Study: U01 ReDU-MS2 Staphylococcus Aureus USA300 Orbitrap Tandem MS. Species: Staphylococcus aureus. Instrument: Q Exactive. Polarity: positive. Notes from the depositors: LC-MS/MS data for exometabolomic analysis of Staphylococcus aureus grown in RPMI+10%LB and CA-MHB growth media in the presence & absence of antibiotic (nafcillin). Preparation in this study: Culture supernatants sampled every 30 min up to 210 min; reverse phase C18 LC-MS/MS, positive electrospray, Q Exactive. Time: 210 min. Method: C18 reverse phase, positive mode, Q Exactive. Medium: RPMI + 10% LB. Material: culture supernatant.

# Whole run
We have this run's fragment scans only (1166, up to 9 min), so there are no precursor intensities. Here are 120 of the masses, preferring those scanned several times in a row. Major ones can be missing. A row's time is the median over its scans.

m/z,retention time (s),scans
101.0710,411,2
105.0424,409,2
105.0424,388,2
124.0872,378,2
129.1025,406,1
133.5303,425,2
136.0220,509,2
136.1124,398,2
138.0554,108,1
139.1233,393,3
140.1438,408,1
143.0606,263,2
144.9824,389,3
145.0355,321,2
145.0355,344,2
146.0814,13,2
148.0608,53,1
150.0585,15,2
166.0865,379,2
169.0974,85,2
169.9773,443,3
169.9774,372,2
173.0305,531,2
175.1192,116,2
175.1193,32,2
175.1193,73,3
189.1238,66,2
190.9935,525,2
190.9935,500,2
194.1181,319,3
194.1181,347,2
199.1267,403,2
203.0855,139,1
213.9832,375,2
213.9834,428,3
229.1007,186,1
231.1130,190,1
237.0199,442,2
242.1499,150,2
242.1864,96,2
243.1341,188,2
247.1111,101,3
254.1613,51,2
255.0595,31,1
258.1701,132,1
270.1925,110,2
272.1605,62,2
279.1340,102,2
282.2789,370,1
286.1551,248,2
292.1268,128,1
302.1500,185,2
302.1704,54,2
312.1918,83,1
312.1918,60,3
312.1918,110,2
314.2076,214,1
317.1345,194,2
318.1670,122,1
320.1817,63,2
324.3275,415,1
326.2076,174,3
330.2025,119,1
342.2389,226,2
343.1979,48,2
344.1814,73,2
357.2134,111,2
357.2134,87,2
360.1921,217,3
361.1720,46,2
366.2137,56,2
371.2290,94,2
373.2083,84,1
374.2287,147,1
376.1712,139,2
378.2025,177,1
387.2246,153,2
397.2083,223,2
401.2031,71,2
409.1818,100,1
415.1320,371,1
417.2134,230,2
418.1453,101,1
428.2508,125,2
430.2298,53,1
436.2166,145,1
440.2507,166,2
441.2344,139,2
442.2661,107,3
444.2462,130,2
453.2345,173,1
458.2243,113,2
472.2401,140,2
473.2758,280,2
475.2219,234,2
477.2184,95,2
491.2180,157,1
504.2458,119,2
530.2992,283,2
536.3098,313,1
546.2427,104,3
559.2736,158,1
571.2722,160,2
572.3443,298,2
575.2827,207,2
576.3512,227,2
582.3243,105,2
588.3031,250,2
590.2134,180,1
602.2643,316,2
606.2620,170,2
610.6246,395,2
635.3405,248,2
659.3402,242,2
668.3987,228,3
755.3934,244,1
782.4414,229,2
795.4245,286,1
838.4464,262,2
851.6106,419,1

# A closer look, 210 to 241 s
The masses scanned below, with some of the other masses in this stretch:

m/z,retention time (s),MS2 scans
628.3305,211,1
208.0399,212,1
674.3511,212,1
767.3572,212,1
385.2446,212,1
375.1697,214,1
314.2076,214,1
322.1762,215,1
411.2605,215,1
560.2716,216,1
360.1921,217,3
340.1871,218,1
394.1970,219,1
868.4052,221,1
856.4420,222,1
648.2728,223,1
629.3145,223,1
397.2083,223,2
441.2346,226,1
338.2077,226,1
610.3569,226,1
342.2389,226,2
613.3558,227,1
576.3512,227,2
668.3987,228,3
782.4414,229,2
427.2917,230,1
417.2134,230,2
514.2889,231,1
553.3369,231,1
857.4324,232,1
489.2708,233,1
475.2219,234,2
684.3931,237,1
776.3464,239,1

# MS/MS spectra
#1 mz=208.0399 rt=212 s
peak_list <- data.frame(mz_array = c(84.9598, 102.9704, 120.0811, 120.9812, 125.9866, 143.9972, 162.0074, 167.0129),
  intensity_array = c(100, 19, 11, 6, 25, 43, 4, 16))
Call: Probably not a sample metabolite as such: calcium adduct ion, CaC7H10N3O2+.

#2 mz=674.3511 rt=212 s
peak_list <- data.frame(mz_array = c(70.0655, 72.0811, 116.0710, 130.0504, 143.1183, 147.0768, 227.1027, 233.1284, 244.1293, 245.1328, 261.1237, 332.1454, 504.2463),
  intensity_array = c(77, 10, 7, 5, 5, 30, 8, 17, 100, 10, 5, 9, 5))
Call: [M+H]+ of C32H47N7O9; a weak lead is CC(N)C(=O)NC(C(=O)N1CCCC1C(=O)NC(Cc1ccc(O)cc1)C(=O)N1CCCC1C(=O)NC(CCC(N)=O)C(=O)O)C(C)C or something close to it.
Peak formulas, by exact mass:
70.0655 = C4H8N+
72.0811 = C4H10N+
116.0710 = C5H10NO2+
130.0504 = C5H8NO3+
143.1183 = C7H15N2O+
147.0768 = C5H11N2O3+
227.1027 = C10H15N2O4+
233.1284 = C13H17N2O2+
244.1293 = C10H18N3O4+
261.1237 = C14H17N2O3+
332.1454 = C13H22N3O7+
504.2463 = C24H34N5O7+

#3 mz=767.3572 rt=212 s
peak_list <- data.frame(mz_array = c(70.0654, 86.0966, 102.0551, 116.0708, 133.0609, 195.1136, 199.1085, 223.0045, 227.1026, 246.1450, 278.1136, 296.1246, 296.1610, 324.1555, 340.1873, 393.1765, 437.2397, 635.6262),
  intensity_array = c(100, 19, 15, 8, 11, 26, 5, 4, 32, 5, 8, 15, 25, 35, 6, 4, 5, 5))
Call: Best ion formula, uncertain: C33H51N8O13+.
Peak formulas, by exact mass:
70.0654 = C4H8N+
86.0966 = C5H12N+
102.0551 = C4H8NO2+
116.0708 = C5H10NO2+
133.0609 = C4H9N2O3+
195.1136 = C10H15N2O2+
199.1085 = C9H15N2O3+
227.1026 = C10H15N2O4+
246.1450 = C10H20N3O4+
278.1136 = C13H16N3O4+
296.1246 = C13H18N3O5+
296.1610 = C14H22N3O4+
324.1555 = C15H22N3O5+
340.1873 = C16H26N3O5+

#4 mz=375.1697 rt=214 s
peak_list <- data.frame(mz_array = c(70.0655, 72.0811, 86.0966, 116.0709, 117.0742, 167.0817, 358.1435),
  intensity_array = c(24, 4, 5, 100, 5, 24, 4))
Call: Likely formula C15H26N4O5S ([M+H]+, ion C15H27N4O5S+).
Peak formulas, by exact mass:
70.0655 = C4H8N+
72.0811 = C4H10N+
86.0966 = C5H12N+
116.0709 = C5H10NO2+
167.0817 = C8H11N2O2+
358.1435 = C15H24N3O5S+ (NH3 lost)
Structure candidates, most likely first:
Gln-Met-Pro, CSCCC(NC(=O)C(N)CCC(N)=O)C(=O)N1CCCC1C(=O)O as [M+H]+: 0.15
CSCCC(NC(=O)C1CCC(=O)N1)C(=O)N1CCCC1C(=O)O as [M+NH4]+ (in silico): 0.11
something else: 0.74

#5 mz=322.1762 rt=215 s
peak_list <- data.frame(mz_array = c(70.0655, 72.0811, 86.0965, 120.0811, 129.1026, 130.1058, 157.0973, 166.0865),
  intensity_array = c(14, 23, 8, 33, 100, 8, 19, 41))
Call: [M+H]+ of C16H23N3O4; a weak lead is Val-Gly-Phe, CC(C)C(N)C(=O)NCC(=O)NC(Cc1ccccc1)C(=O)O or something close to it.
Peak formulas, by exact mass:
70.0655 = C4H8N+
72.0811 = C4H10N+
86.0965 = C5H12N+
120.0811 = C8H10N+
129.1026 = C6H13N2O+
157.0973 = C7H13N2O2+
166.0865 = C9H12NO2+

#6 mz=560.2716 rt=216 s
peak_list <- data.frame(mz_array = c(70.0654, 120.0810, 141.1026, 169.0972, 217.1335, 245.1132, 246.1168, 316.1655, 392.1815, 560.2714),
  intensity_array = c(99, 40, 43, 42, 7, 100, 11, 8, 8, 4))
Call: [M+H]+ of C27H37N5O8; probably CC(N)C(=O)N1CCCC1C(=O)NC(Cc1ccccc1)C(=O)N1CCCC1C(=O)NC(CCC(=O)O)C(=O)O or a near isomer.
Peak formulas, by exact mass:
70.0654 = C4H8N+
120.0810 = C8H10N+
141.1026 = C7H13N2O+
169.0972 = C8H13N2O2+
217.1335 = C13H17N2O+
245.1132 = C10H17N2O5+
316.1655 = C17H22N3O3+
392.1815 = C19H26N3O6+
560.2714 = C27H38N5O8+ (precursor)

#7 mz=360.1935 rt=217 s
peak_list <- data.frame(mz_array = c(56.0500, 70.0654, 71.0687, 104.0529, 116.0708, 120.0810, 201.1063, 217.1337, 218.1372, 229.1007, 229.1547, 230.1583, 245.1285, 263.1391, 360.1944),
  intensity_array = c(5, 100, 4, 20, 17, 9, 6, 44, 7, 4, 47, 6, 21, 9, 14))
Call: Likely formula C16H29N3O4S ([M+H]+, ion C16H30N3O4S+).
Peak formulas, by exact mass:
56.0500 = C3H6N+
70.0654 = C4H8N+
104.0529 = C4H10NS+
116.0708 = C5H10NO2+
120.0810 = C8H10N+
201.1063 = C9H17N2OS+
217.1337 = C13H17N2O+
229.1007 = C10H17N2O2S+
229.1547 = C11H21N2O3+
245.1285 = C14H17N2O2+
263.1391 = C14H19N2O3+
360.1944 = C16H30N3O4S+ (precursor)
Structure candidates for C16H29N3O4S [M+H]+, most likely first:
Met-Pro-Leu, CSCCC(N)C(=O)N1CCCC1C(=O)NC(CC(C)C)C(=O)O: 0.20
Met-Pro-Ile, CCC(C)C(NC(=O)C1CCCN1C(=O)C(N)CCSC)C(=O)O: 0.17
something else: 0.63

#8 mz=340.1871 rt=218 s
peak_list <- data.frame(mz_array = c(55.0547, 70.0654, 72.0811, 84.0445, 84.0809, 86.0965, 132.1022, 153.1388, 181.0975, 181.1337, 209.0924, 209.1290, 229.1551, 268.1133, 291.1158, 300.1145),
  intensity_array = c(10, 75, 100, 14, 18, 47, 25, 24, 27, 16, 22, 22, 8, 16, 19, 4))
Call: Best ion formula, uncertain: C16H26N3O5+.
Peak formulas, by exact mass:
55.0547 = C4H7+
70.0654 = C4H8N+
72.0811 = C4H10N+
84.0445 = C4H6NO+
84.0809 = C5H10N+
86.0965 = C5H12N+
132.1022 = C6H14NO2+
153.1388 = C9H17N2+
181.0975 = C9H13N2O2+
181.1337 = C10H17N2O+
209.0924 = C10H13N2O3+
209.1290 = C11H17N2O2+
229.1551 = C11H21N2O3+

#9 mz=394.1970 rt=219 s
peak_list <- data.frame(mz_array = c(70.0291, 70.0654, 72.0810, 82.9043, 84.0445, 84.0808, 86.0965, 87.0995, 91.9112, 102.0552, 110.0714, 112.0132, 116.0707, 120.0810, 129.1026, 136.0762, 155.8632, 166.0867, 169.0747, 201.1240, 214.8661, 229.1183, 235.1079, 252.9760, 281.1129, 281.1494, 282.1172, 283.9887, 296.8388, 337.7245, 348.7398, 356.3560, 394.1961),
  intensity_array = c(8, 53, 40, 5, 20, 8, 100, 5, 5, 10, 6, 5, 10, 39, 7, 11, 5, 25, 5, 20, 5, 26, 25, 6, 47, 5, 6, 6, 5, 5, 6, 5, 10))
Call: Likely formula C19H27N3O6 ([M+H]+, ion C19H28N3O6+).
Peak formulas, by exact mass:
70.0291 = C3H4NO+
70.0654 = C4H8N+
72.0810 = C4H10N+
84.0445 = C4H6NO+
84.0808 = C5H10N+
86.0965 = C5H12N+
102.0552 = C4H8NO2+
110.0714 = C5H8N3+
116.0707 = C5H10NO2+
120.0810 = C8H10N+
129.1026 = C6H13N2O+
136.0762 = C8H10NO+
166.0867 = C9H12NO2+
201.1240 = C9H17N2O3+
229.1183 = C10H17N2O4+
235.1079 = C12H15N2O3+
281.1129 = C13H17N2O5+
281.1494 = C14H21N2O4+
394.1961 = C19H28N3O6+ (precursor)
Structure candidates for C19H27N3O6 [M+H]+, most likely first:
Ile-Asp-Phe, CCC(C)C(N)C(=O)NC(CC(=O)O)C(=O)NC(Cc1ccccc1)C(=O)O: 0.20
Leu-Asp-Phe, CC(C)CC(N)C(=O)NC(CC(=O)O)C(=O)NC(Cc1ccccc1)C(=O)O: 0.11
something else: 0.69

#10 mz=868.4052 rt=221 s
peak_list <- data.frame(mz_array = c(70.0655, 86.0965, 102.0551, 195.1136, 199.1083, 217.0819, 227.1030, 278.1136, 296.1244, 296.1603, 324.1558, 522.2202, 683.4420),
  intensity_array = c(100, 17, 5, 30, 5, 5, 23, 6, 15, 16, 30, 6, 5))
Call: Likely formula C37H57N9O15 ([M+H]+, ion C37H58N9O15+).
Peak formulas, by exact mass:
70.0655 = C4H8N+
86.0965 = C5H12N+
102.0551 = C4H8NO2+
195.1136 = C10H15N2O2+
199.1083 = C9H15N2O3+
217.0819 = C8H13N2O5+
227.1030 = C10H15N2O4+
278.1136 = C13H16N3O4+
296.1244 = C13H18N3O5+
296.1603 = C14H22N3O4+
324.1558 = C15H22N3O5+

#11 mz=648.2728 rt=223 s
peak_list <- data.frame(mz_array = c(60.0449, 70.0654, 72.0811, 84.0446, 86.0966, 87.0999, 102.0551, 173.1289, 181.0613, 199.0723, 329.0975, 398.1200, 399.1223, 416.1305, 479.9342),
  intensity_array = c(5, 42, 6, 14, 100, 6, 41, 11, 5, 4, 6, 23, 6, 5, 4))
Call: Likely formula C26H41N5O14 ([M+H]+, ion C26H42N5O14+).
Peak formulas, by exact mass:
60.0449 = C2H6NO+
70.0654 = C4H8N+
72.0811 = C4H10N+
84.0446 = C4H6NO+
86.0966 = C5H12N+
102.0551 = C4H8NO2+
173.1289 = C8H17N2O2+
181.0613 = C8H9N2O3+
199.0723 = C8H11N2O4+
398.1200 = C16H20N3O9+
416.1305 = C16H22N3O10+

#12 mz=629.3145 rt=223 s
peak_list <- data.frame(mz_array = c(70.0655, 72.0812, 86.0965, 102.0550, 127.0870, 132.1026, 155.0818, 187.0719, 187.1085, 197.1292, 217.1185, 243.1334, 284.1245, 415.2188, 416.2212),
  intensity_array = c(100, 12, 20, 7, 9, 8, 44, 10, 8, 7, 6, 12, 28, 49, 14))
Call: Likely formula C27H44N6O11 ([M+H]+, ion C27H45N6O11+).
Peak formulas, by exact mass:
70.0655 = C4H8N+
72.0812 = C4H10N+
86.0965 = C5H12N+
102.0550 = C4H8NO2+
127.0870 = C6H11N2O+
132.1026 = C6H14NO2+
155.0818 = C7H11N2O2+
187.0719 = C7H11N2O4+
187.1085 = C8H15N2O3+
197.1292 = C10H17N2O2+
217.1185 = C9H17N2O4+
284.1245 = C12H18N3O5+

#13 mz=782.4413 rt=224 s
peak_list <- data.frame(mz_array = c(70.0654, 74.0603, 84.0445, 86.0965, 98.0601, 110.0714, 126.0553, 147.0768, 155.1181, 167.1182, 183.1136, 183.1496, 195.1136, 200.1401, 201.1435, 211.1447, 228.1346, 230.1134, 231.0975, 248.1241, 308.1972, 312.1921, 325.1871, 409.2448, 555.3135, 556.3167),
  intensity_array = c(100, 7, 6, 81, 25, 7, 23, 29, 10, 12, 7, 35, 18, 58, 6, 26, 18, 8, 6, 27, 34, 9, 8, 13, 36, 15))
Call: [M+H]+ of C35H59N9O11; a weak lead is CCC(C)C(NC(=O)C(N)CC(N)=O)C(=O)N1CCCC1C(=O)N1CCCC1C(=O)NC(CC(C)C)C(=O)NC(C(=O)NC(CCC(N)=O)C(=O)O)C(C)O or something close to it.
Peak formulas, by exact mass:
70.0654 = C4H8N+
74.0603 = C3H8NO+
84.0445 = C4H6NO+
86.0965 = C5H12N+
98.0601 = C5H8NO+
110.0714 = C5H8N3+
126.0553 = C6H8NO2+
147.0768 = C5H11N2O3+
155.1181 = C8H15N2O+
167.1182 = C9H15N2O+
183.1136 = C9H15N2O2+
183.1496 = C10H19N2O+
195.1136 = C10H15N2O2+
200.1401 = C9H18N3O2+
211.1447 = C11H19N2O2+
228.1346 = C10H18N3O3+
230.1134 = C9H16N3O4+
231.0975 = C9H15N2O5+
248.1241 = C9H18N3O5+
308.1972 = C16H26N3O3+
312.1921 = C15H26N3O4+
Structure candidates for C35H59N9O11 [M+H]+, most likely first:
CCC(C)C(NC(=O)C(N)CC(N)=O)C(=O)N1CCCC1C(=O)N1CCCC1C(=O)NC(CC(C)C)C(=O)NC(C(=O)NC(CCC(N)=O)C(=O)O)C(C)O: 0.10
something else: 0.90

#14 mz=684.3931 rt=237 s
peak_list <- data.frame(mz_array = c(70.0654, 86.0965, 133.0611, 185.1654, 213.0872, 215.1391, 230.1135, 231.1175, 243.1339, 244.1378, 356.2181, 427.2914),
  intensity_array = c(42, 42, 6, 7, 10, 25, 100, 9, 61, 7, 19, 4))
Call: Likely formula C31H53N7O10 ([M+H]+, ion C31H54N7O10+).
Peak formulas, by exact mass:
70.0654 = C4H8N+
86.0965 = C5H12N+
133.0611 = C4H9N2O3+
185.1654 = C10H21N2O+
213.0872 = C9H13N2O4+
215.1391 = C10H19N2O3+
230.1135 = C9H16N3O4+
243.1339 = C11H19N2O4+
356.2181 = C17H30N3O5+

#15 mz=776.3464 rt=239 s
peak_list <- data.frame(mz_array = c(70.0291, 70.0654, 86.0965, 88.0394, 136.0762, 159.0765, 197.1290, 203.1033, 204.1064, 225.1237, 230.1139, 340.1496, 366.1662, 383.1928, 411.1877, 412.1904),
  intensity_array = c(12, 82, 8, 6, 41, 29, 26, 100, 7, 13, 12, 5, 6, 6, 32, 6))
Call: Likely formula C35H49N7O13 ([M+H]+, ion C35H50N7O13+). Class: Polypeptides.
Peak formulas, by exact mass:
70.0291 = C3H4NO+
70.0654 = C4H8N+
86.0965 = C5H12N+
88.0394 = C3H6NO2+
136.0762 = C8H10NO+
159.0765 = C6H11N2O3+
197.1290 = C10H17N2O2+
203.1033 = C8H15N2O4+
225.1237 = C11H17N2O3+
230.1139 = C9H16N3O4+
366.1662 = C17H24N3O6+
Structure candidates for C35H49N7O13 [M+H]+, most likely first:
CC(C)CC(NC(=O)C1CCC(=O)N1)C(=O)NC(CC(=O)O)C(=O)NC(C)C(=O)NC(Cc1ccc(O)cc1)C(=O)N1CCCC1C(=O)NC(CO)C(=O)O (in silico): 0.13
CCC(C)C(NC(=O)C1CCC(=O)N1)C(=O)NC(CC(=O)O)C(=O)NC(C)C(=O)NC(Cc1ccc(O)cc1)C(=O)N1CCCC1C(=O)NC(CO)C(=O)O (in silico): 0.05
something else: 0.82

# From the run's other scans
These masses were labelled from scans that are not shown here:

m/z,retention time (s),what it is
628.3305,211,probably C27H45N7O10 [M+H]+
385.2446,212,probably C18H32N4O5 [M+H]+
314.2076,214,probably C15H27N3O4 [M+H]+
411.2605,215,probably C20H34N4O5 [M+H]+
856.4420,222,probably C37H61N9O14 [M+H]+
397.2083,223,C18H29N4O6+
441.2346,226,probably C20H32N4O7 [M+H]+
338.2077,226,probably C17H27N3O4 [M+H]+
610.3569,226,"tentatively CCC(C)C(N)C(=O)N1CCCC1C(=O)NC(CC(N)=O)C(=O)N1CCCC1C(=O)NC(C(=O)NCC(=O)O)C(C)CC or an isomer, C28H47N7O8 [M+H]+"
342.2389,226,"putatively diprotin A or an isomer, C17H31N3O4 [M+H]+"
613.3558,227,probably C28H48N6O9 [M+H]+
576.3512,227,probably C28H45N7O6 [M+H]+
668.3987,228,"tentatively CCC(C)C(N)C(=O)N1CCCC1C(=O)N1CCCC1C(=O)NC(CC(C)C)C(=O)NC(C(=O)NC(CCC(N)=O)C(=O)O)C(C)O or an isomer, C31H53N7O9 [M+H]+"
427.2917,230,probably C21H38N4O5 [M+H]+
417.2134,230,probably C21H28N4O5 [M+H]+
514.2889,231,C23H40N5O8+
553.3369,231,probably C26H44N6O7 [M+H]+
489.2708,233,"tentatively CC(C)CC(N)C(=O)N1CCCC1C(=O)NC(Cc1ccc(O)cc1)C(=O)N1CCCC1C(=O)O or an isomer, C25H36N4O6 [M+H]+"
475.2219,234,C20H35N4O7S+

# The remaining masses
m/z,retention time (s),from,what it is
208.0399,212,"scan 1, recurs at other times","probably a calcium adduct ion (perhaps background, or a peak's tail)"
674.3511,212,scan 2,"tentatively CC(N)C(=O)NC(C(=O)N1CCCC1C(=O)NC(Cc1ccc(O)cc1)C(=O)N1CCCC1C(=O)NC(CCC(N)=O)C(=O)O)C(C)C or an isomer, C32H47N7O9 [M+H]+"
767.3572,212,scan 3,tentatively C33H51N8O13+
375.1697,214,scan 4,probably C15H26N4O5S [M+H]+
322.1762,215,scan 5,"tentatively Val-Gly-Phe or an isomer, C16H23N3O4 [M+H]+"
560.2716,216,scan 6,"likely CC(N)C(=O)N1CCCC1C(=O)NC(Cc1ccccc1)C(=O)N1CCCC1C(=O)NC(CCC(=O)O)C(=O)O or an isomer, C27H37N5O8 [M+H]+"
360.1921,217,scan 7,probably C16H29N3O4S [M+H]+
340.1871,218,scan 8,tentatively C16H26N3O5+
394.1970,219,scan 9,probably C19H27N3O6 [M+H]+
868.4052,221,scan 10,probably C37H57N9O15 [M+H]+
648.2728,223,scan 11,probably C26H41N5O14 [M+H]+
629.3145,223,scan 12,probably C27H44N6O11 [M+H]+
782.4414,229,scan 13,"tentatively CCC(C)C(NC(=O)C(N)CC(N)=O)C(=O)N1CCCC1C(=O)N1CCCC1C(=O)NC(CC(C)C)C(=O)NC(C(=O)NC(CCC(N)=O)C(=O)O)C(C)O or an isomer, C35H59N9O11 [M+H]+"
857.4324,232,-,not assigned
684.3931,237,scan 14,probably C31H53N7O10 [M+H]+
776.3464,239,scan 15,probably C35H49N7O13 [M+H]+